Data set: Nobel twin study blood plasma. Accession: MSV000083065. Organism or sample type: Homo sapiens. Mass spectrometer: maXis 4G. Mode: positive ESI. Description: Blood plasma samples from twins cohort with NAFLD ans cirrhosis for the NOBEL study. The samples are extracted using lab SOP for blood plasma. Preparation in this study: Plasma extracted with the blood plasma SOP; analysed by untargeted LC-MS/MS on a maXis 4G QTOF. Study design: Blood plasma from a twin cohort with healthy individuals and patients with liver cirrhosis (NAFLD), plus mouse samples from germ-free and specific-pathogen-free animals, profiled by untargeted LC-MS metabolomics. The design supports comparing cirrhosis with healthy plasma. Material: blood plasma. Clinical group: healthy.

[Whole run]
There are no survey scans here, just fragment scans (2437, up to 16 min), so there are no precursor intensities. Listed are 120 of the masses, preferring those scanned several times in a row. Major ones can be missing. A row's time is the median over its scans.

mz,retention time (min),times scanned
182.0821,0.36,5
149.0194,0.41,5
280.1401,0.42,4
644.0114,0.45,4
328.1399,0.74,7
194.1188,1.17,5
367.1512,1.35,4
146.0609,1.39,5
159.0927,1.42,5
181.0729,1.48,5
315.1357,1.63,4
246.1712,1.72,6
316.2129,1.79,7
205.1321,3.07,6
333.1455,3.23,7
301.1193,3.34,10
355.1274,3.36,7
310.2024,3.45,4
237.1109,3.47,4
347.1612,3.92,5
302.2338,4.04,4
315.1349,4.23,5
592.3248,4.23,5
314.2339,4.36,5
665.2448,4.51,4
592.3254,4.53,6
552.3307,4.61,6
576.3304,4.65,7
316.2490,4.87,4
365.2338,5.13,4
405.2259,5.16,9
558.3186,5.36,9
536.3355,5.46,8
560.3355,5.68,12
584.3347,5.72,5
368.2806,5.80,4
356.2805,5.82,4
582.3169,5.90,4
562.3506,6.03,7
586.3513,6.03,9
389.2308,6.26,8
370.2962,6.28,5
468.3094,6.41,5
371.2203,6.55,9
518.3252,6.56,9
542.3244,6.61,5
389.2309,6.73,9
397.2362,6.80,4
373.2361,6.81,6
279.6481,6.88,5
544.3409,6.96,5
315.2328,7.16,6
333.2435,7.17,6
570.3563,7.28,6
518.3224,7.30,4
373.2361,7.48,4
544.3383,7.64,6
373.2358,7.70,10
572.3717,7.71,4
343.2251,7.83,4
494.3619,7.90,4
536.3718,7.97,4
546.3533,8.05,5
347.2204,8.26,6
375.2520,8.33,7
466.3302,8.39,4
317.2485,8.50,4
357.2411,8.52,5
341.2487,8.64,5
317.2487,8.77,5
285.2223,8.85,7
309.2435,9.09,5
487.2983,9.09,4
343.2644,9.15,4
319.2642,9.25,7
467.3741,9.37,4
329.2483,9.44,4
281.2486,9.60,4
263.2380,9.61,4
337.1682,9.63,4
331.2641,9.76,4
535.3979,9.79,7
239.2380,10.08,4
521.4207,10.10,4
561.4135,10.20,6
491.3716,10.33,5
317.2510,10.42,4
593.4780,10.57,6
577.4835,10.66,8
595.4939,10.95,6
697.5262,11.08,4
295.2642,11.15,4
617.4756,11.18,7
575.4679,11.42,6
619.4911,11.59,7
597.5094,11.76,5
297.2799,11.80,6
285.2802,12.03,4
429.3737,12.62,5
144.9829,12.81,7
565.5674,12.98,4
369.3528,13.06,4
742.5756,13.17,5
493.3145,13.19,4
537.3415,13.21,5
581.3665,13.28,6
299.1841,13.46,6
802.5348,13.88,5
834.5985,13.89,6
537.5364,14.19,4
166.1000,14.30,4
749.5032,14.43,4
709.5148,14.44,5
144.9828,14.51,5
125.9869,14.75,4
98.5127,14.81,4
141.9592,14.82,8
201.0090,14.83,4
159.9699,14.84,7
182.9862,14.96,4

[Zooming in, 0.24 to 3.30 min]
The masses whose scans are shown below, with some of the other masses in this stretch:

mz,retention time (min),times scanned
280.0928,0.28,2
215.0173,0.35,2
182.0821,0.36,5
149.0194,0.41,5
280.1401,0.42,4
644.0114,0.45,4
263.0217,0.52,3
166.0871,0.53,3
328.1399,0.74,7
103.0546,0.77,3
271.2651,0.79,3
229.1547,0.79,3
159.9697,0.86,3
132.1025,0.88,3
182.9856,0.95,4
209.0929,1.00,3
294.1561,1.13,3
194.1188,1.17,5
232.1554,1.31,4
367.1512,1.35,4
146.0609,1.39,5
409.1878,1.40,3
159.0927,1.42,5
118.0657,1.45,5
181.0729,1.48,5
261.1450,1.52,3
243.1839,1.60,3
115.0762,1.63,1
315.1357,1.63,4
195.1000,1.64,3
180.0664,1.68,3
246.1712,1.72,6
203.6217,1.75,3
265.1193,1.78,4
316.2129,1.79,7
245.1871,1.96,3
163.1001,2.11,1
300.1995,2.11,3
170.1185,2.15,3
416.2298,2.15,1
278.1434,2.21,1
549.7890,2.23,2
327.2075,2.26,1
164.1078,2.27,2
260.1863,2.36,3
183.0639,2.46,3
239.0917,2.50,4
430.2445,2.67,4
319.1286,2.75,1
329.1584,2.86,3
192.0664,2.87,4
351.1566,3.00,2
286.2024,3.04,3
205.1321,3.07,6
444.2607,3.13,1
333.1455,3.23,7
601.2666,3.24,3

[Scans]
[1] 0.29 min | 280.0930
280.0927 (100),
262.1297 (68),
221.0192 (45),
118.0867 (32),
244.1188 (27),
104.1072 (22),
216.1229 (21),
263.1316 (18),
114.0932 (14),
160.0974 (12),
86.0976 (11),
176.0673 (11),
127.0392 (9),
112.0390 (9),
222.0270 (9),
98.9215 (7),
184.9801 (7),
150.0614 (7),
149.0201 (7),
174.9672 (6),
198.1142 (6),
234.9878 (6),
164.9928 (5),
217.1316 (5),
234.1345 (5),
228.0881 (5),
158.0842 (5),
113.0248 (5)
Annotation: Mass differences fit C3H9N to 221.0192. The ion is C8H20NNaO6P+. This scan alone may not settle the call.

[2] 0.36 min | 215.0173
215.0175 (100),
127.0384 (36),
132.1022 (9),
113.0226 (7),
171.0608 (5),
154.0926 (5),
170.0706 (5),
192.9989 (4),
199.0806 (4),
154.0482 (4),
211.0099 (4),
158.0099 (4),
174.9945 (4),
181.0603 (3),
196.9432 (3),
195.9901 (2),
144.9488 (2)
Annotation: Best ion formula, uncertain: C6H8NaO7+. This scan alone may not settle the call.

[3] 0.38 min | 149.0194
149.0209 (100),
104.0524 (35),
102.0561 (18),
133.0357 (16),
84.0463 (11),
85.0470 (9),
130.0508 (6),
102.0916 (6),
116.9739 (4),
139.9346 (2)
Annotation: No confident match or formula.

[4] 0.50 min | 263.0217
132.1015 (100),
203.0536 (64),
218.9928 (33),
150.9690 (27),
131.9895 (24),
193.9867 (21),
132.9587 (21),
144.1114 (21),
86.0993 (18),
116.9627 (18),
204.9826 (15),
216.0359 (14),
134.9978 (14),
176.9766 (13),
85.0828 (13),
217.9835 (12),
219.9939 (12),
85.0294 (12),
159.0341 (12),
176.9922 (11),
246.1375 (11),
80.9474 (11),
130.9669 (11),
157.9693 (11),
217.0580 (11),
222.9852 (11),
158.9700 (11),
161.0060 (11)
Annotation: Mass differences fit C6H10O4 to 116.9627. Low-mass fragments fit 85.0294 C4H5O2+.

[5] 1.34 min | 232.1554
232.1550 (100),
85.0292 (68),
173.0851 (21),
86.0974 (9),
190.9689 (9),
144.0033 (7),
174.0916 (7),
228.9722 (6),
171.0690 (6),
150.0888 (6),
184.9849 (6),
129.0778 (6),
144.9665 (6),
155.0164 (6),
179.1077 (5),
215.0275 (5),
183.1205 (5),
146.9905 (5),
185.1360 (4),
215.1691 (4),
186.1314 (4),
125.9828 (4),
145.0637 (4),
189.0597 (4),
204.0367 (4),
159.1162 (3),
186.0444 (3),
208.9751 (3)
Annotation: Fragments: 179.1077 C11H15O2+, 86.0974 C5H12N+, 85.0292 C4H5O2+. The ion is C11H22NO4+. Estimated probability 0.99.

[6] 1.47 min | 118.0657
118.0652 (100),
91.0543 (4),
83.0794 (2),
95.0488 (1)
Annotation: The ion is C8H8N+. May be an in-source fragment. Estimated probability 0.96.

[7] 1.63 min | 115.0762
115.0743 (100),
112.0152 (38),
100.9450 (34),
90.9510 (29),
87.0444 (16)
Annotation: Mass differences fit C2H4 to 87.0444. The ion is C6H11O2+. This scan alone may not settle the call.

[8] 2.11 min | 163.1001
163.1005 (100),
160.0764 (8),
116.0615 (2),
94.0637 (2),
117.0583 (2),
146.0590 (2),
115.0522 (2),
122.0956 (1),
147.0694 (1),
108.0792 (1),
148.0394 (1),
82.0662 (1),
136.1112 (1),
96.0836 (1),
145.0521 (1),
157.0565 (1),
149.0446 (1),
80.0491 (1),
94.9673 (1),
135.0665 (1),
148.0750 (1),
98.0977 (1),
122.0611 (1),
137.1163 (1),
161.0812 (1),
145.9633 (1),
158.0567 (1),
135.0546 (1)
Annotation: Mass differences fit C2H6O to 117.0583. Low-mass fragments fit 122.0611 C7H8NO+, 98.0977 C6H12N+, 82.0662 C5H8N+.

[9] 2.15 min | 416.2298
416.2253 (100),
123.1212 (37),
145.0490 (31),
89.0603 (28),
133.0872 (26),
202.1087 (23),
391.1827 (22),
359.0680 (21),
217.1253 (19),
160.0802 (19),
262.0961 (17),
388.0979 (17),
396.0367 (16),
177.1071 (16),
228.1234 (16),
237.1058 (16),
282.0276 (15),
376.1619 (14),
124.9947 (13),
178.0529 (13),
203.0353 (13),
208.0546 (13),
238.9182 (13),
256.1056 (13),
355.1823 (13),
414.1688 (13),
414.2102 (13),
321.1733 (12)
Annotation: Low-mass fragments fit 133.0872 C6H13O3+, 89.0603 C4H9O2+.

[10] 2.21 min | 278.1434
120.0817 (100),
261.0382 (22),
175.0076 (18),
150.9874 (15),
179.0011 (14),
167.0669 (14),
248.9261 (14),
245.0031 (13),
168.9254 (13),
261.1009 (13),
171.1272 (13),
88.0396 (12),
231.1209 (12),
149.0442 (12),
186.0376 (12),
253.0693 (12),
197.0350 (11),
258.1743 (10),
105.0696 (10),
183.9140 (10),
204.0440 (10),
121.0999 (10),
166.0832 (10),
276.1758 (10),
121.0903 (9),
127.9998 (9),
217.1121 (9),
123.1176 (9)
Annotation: Low-mass fragments fit 123.1176 C9H15+, 120.0817 C8H10N+, 105.0696 C8H9+, 88.0396 C3H6NO2+.

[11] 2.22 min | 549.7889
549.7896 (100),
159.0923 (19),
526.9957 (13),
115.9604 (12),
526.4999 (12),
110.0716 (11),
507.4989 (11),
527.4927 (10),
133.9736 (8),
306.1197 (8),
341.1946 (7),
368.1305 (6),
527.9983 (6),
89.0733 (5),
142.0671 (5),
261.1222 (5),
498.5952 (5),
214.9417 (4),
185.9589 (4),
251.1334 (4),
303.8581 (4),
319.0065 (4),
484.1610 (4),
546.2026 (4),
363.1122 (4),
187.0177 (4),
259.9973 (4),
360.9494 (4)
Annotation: Low-mass fragments fit 159.0923 C10H11N2+, 110.0716 C5H8N3+.

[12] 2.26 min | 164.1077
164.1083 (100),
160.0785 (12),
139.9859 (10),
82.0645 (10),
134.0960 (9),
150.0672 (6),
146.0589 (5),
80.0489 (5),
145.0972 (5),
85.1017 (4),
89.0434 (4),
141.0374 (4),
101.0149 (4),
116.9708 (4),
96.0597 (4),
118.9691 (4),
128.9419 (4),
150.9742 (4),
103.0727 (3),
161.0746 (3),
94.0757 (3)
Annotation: Low-mass fragments fit 85.1017 C6H13+, 80.0489 C5H6N+.

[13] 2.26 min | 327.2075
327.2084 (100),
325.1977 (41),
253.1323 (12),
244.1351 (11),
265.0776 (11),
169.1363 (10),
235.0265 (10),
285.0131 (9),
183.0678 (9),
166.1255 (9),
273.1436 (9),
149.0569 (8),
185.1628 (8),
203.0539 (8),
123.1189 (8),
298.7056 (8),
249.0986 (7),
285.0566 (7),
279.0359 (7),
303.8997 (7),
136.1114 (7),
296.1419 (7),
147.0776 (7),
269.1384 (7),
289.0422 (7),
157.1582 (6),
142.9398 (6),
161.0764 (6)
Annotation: Best ion formula, uncertain: C20H27N2O2+.

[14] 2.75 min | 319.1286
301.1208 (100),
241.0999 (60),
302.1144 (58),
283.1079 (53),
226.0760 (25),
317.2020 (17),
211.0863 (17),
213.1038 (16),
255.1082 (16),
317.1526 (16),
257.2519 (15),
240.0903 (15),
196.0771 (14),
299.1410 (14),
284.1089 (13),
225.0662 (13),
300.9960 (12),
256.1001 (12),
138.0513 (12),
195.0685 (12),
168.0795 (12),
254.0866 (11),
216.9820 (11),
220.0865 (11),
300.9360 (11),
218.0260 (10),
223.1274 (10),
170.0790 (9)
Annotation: Mass differences fit 2 H2O to 283.1079. The ion is C16H19N2O5+. This scan alone may not settle the call.

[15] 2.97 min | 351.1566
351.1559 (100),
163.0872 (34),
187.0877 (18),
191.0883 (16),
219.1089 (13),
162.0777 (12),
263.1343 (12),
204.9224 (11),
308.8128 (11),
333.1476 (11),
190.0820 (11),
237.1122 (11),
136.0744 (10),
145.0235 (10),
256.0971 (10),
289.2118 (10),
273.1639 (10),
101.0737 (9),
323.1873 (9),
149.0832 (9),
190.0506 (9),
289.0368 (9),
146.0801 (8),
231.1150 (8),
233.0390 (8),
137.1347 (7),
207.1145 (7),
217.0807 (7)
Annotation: Mass differences fit H2O to 333.1476. Best ion formula, uncertain: C17H23N2O6+. This scan alone may not settle the call.

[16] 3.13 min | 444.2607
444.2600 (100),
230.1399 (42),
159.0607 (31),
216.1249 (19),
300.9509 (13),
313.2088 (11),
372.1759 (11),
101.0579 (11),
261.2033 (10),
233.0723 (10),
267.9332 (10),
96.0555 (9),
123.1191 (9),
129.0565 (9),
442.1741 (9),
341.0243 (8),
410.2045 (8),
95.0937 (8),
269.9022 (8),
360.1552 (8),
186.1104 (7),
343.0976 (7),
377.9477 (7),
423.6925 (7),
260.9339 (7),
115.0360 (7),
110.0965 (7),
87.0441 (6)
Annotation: Low-mass fragments fit 110.0965 C7H12N+, 96.0555 C4H6N3+, 87.0441 C4H7O2+.

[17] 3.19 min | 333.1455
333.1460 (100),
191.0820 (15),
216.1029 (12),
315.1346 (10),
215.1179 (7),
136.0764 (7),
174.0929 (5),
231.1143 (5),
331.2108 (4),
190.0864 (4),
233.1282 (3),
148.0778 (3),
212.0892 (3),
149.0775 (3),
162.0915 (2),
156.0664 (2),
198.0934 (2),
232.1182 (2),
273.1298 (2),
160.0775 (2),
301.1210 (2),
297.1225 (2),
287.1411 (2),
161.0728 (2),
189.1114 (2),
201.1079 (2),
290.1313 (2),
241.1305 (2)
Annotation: Best ion formula, uncertain: C17H21N2O5+. Estimated probability 0.78.

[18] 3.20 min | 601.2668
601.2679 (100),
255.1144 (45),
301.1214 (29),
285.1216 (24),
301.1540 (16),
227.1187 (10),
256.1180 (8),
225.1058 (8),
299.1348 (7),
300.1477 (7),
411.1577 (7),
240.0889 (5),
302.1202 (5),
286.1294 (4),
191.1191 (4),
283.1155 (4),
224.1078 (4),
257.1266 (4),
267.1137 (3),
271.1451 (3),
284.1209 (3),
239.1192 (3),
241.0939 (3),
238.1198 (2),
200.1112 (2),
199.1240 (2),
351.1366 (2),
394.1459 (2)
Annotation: Fragments: 301.1214 C16H17N2O4+, 285.1216 C11H17N4O5+, 255.1144 C15H15N2O2+. Ion C33H37N4O7+, likely [M+H]+ of C33H36N4O7; structure open. Estimated probability 0.95. Likely class: Tetrapyrroles and derivatives.

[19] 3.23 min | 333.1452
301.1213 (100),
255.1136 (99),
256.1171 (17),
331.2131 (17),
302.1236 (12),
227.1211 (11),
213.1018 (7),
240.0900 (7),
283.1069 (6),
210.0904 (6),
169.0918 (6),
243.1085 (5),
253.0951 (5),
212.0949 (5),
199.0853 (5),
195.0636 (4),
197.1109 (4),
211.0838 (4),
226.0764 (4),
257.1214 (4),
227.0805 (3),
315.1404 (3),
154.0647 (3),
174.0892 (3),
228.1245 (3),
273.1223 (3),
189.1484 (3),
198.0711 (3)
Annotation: Assigned ions: 301.1213 C16H17N2O4+, 255.1136 C15H15N2O2+. Ion C17H21N2O5+, likely [M+H]+ of C17H20N2O5; structure open. Estimated probability 0.94.

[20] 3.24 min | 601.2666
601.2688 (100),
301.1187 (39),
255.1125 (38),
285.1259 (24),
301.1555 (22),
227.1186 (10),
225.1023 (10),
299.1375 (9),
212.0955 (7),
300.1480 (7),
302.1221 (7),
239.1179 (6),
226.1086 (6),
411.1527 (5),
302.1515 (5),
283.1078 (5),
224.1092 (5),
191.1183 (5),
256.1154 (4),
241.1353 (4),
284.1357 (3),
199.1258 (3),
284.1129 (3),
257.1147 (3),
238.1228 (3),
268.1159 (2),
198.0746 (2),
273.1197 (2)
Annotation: Ion C33H37N4O7+, likely [M+H]+ of C33H36N4O7; structure open. Estimated probability 0.94. Likely class: Tetrapyrroles and derivatives.

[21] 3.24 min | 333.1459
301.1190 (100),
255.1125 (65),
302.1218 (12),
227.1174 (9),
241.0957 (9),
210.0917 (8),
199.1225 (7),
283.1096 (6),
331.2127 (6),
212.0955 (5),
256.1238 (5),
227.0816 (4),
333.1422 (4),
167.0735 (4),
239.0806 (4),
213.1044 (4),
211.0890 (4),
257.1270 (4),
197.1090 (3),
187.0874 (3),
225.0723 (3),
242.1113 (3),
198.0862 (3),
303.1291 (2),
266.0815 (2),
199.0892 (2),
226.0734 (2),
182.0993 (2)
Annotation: Ion C17H21N2O5+, likely [M+H]+ of C17H20N2O5; structure open. Estimated probability 0.95.

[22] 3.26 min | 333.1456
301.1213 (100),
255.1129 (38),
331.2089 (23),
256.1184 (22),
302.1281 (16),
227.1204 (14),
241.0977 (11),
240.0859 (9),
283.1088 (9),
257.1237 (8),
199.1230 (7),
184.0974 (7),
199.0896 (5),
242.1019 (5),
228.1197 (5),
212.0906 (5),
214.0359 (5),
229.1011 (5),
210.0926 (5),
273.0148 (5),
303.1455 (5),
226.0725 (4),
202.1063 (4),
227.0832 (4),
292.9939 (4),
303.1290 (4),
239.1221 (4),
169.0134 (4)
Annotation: Ion C17H21N2O5+, likely [M+H]+ of C17H20N2O5; structure open. Estimated probability 0.93.

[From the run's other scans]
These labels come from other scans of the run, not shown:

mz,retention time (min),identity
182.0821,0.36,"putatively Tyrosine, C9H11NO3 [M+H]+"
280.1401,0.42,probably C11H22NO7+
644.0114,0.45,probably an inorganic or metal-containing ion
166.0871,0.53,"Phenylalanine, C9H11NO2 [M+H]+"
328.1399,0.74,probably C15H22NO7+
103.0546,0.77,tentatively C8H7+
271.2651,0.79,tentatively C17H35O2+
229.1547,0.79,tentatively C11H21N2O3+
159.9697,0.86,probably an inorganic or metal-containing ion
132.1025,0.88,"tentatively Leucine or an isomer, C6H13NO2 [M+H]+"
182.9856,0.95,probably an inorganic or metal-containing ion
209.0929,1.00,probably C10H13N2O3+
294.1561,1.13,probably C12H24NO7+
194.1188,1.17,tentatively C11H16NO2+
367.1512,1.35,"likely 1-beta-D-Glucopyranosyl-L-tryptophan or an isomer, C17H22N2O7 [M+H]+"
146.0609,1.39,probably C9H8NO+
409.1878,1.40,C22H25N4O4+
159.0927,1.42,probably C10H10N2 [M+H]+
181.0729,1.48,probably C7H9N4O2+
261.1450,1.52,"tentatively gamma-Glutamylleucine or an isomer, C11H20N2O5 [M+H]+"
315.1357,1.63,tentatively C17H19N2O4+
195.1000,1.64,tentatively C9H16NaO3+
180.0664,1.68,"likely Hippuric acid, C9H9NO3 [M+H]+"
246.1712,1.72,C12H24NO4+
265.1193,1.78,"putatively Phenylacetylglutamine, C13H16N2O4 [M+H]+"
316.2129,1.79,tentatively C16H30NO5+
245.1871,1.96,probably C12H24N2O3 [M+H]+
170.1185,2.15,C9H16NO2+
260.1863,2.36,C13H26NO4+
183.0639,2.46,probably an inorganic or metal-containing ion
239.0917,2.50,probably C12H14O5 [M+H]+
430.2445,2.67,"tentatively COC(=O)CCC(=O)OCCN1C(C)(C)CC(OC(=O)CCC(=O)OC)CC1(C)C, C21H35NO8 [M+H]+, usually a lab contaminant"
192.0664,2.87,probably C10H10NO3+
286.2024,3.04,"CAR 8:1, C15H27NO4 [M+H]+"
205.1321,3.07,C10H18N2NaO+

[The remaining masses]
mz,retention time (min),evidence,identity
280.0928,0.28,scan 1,probably C8H20NNaO6P+
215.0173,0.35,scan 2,tentatively C6H8NaO7+
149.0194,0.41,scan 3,not assigned
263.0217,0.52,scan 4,not assigned
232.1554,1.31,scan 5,C11H22NO4+
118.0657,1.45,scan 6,C8H8N+
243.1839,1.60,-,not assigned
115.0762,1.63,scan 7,probably C6H11O2+
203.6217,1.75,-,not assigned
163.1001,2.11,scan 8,not assigned
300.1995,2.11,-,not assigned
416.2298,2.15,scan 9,not assigned
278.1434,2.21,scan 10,not assigned
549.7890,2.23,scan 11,not assigned
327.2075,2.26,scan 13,tentatively C20H27N2O2+
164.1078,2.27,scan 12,not assigned
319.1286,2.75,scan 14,probably C16H19N2O5+
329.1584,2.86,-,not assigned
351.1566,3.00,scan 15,tentatively C17H23N2O6+
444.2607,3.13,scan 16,not assigned
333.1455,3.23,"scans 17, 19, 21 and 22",probably C17H20N2O5 [M+H]+
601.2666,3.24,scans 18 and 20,probably C33H36N4O7 [M+H]+